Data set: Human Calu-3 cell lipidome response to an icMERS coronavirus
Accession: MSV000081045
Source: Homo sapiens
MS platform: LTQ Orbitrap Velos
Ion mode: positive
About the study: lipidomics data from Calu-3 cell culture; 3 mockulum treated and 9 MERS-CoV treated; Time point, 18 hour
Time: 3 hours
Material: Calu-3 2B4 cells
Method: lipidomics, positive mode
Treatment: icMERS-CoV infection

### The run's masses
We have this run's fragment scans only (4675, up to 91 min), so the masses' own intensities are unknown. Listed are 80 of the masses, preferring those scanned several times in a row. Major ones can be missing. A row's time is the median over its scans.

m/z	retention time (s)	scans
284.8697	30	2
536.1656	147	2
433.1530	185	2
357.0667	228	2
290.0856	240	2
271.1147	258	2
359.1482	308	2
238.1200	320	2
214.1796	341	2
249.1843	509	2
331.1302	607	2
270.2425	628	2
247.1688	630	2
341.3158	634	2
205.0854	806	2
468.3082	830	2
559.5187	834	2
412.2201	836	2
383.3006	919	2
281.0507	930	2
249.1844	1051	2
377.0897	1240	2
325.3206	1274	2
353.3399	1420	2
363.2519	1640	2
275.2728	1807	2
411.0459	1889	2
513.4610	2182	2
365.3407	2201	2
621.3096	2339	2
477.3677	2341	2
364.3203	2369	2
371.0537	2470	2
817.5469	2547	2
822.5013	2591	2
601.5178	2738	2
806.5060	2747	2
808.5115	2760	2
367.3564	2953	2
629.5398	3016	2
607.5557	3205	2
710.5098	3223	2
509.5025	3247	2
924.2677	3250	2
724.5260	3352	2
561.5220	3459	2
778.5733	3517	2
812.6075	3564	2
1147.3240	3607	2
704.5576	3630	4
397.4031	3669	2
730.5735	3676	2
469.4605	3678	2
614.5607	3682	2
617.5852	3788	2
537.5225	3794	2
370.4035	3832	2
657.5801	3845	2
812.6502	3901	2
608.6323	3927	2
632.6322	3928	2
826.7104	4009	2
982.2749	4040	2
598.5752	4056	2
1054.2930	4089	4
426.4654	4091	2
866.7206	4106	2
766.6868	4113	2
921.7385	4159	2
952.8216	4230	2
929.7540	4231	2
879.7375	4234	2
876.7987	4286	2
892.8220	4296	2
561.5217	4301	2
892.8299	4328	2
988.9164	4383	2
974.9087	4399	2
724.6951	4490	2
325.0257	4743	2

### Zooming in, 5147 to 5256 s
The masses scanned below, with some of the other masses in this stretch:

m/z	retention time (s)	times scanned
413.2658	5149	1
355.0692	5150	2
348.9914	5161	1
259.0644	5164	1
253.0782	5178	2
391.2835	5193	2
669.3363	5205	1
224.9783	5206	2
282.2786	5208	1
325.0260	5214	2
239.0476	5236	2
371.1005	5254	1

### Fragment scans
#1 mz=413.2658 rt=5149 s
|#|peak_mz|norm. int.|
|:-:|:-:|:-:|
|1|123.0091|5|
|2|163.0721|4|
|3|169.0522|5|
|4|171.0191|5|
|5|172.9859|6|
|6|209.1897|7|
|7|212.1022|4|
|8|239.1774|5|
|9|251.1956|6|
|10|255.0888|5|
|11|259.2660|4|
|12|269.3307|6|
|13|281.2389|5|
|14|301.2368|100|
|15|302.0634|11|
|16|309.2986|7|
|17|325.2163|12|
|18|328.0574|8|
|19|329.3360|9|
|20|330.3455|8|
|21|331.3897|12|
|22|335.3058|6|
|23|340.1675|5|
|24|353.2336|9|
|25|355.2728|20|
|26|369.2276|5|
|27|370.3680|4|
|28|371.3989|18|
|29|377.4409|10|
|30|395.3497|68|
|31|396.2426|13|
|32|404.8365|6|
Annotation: Best ion formula, uncertain: C24H38NaO4+. This scan alone may not settle the call.

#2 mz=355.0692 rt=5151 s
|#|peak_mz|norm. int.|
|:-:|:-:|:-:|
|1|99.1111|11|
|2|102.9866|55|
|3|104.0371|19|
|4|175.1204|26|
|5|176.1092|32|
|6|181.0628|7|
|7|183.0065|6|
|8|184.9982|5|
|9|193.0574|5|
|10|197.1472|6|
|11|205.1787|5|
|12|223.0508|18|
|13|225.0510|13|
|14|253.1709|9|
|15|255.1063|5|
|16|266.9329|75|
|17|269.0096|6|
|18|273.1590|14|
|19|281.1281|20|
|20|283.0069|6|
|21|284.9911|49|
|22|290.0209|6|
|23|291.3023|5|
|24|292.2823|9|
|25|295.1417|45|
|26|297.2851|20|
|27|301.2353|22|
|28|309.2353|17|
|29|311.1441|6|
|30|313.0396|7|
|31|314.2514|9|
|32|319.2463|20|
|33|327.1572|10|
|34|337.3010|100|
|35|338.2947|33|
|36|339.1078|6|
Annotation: Likely siloxane background ion. This scan alone may not settle the call. (p = 0.93)

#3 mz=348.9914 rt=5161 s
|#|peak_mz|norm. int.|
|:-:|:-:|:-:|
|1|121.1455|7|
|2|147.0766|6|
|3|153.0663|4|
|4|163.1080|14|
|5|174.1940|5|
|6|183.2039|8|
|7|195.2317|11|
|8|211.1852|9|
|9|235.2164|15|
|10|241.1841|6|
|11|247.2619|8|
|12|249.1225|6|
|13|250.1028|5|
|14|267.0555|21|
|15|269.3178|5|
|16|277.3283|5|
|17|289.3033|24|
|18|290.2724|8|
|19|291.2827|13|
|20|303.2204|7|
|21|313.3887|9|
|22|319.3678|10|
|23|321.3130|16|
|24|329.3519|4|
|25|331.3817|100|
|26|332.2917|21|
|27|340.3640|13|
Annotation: Small ions: 147.0766 C5H11N2O3+.

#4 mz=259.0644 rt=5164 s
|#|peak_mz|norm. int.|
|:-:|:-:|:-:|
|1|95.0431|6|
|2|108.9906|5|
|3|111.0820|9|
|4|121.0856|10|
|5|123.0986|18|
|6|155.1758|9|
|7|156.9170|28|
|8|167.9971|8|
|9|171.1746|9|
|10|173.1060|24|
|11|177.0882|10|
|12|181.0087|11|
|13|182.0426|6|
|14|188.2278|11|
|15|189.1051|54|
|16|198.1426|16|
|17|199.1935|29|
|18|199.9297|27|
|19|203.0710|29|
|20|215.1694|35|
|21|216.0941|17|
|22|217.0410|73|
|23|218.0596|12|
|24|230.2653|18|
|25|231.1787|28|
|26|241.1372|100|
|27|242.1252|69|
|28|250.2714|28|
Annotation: Small ions: 121.0856 C5H13O3+.

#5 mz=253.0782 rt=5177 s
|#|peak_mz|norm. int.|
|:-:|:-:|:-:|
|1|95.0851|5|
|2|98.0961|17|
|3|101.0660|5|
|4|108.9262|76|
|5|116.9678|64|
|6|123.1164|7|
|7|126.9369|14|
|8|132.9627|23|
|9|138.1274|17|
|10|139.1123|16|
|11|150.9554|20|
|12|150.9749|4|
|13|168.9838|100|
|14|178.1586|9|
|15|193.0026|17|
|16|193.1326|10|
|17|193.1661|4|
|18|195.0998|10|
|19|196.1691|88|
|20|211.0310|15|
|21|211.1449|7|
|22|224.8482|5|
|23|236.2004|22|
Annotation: Precursor loses C3H6 to 211.0310. Small ions: 98.0961 C6H12N+.

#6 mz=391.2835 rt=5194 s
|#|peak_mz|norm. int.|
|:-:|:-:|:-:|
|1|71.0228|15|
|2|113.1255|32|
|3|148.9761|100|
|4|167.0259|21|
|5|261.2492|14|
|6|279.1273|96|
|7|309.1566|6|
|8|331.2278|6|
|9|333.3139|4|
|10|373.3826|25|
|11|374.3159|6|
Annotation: Best ion formula, uncertain: C24H39O4+. Some main peaks are unassigned, so the spectrum may be mixed.

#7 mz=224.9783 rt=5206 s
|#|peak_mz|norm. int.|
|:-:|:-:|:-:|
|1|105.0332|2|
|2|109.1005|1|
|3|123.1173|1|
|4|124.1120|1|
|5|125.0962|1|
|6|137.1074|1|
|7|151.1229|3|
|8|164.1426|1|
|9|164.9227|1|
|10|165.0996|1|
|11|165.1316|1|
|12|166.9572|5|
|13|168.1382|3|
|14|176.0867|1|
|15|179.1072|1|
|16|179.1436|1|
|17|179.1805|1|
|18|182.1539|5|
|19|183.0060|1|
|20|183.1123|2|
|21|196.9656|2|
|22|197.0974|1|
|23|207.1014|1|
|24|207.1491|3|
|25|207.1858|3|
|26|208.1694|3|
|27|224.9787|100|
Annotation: No annotation.

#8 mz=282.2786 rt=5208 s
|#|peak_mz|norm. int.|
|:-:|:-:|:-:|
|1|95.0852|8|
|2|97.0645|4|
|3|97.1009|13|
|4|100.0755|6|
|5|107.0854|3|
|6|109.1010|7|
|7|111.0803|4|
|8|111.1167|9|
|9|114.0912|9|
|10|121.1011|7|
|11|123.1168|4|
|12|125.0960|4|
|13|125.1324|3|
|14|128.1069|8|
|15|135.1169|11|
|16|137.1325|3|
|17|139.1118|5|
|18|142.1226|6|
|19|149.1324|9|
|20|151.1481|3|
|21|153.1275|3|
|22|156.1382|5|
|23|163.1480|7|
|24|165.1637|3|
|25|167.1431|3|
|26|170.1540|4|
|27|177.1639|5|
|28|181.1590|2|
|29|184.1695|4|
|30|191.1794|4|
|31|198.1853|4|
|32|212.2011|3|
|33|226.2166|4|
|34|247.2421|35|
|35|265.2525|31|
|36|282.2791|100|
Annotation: Tentatively the lipid FA 18:1 amide (C18H35NO, [M+H]+). (p = 0.61).
Annotated peaks: 282.2791 C18H36NO+ precursor; 265.2525 C18H33O+ (NH3 lost); 247.2421 C18H31+ (H2O + NH3 lost); 226.2166 C14H28NO+ (C4H8 lost); 212.2011 C13H26NO+ (C5H10 lost); 198.1853 C12H24NO+ (C6H12 lost); 184.1695 C11H22NO+ (C7H14 lost); 181.1590 C12H21O+ (C6H15N lost); 170.1540 C10H20NO+ (C8H16 lost); 167.1431 C11H19O+ (C7H17N lost); 165.1637 C12H21+ (C6H15NO lost); 156.1382 C9H18NO+ (C9H18 lost); 153.1275 C10H17O+ (C8H19N lost); 151.1481 C11H19+ (C7H17NO lost); 149.1324 C11H17+; 142.1226 C8H16NO+ (C10H20 lost); 139.1118 C9H15O+ (C9H21N lost); 137.1325 C10H17+ (C8H19NO lost); 135.1169 C10H15+; 128.1069 C7H14NO+ (C11H22 lost); 125.1324 C9H17+ (C9H19NO lost); 125.0960 C8H13O+ (C10H23N lost); 123.1168 C9H15+ (C9H21NO lost); 121.1011 C9H13+; 114.0912 C6H12NO+ (C12H24 lost); 111.1167 C8H15+ (C10H21NO lost); 111.0803 C7H11O+ (C11H25N lost); 109.1010 C8H13+ (C10H23NO lost); 107.0854 C8H11+; 100.0755 C5H10NO+ (C13H26 lost); 97.1009 C7H13+ (C11H23NO lost); 97.0645 C6H9O+ (C12H27N lost); 95.0852 C7H11+ (C11H25NO lost)

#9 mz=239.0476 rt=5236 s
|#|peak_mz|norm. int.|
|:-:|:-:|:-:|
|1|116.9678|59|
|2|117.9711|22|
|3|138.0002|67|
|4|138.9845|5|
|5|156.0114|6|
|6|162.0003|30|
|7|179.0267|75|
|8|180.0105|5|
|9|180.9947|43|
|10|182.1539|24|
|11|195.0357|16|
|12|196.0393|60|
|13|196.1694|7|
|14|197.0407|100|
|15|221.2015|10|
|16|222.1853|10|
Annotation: Likely inorganic or metal-containing ion. This scan alone may not settle the call. (p = 0.78)

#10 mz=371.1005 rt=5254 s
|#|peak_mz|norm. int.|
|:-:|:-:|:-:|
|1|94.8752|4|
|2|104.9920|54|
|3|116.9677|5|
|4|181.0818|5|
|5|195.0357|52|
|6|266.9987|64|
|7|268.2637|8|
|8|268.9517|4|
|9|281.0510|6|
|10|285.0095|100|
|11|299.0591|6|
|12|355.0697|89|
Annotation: Likely siloxane background ion. (p = 0.95)

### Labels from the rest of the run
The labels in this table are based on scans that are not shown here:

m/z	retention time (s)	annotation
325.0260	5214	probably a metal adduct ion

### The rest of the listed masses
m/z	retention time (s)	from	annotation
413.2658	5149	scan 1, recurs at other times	tentatively C24H38NaO4+ (perhaps background, or a peak's tail)
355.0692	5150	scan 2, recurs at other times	probably a siloxane background ion (perhaps background, or a peak's tail)
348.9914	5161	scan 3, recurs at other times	no label (perhaps background, or a peak's tail)
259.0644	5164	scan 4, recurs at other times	no label (perhaps background, or a peak's tail)
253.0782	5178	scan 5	no label
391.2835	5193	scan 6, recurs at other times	tentatively C24H39O4+ (the spectrum may be mixed) (perhaps background, or a peak's tail)
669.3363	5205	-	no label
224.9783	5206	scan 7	no label
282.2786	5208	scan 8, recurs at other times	tentatively FA 18:1 amide, C18H35NO [M+H]+, usually a lab contaminant (perhaps background, or a peak's tail)
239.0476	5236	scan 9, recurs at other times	probably an inorganic or metal-containing ion (perhaps background, or a peak's tail)
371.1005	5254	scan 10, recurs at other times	probably a siloxane background ion (perhaps background, or a peak's tail)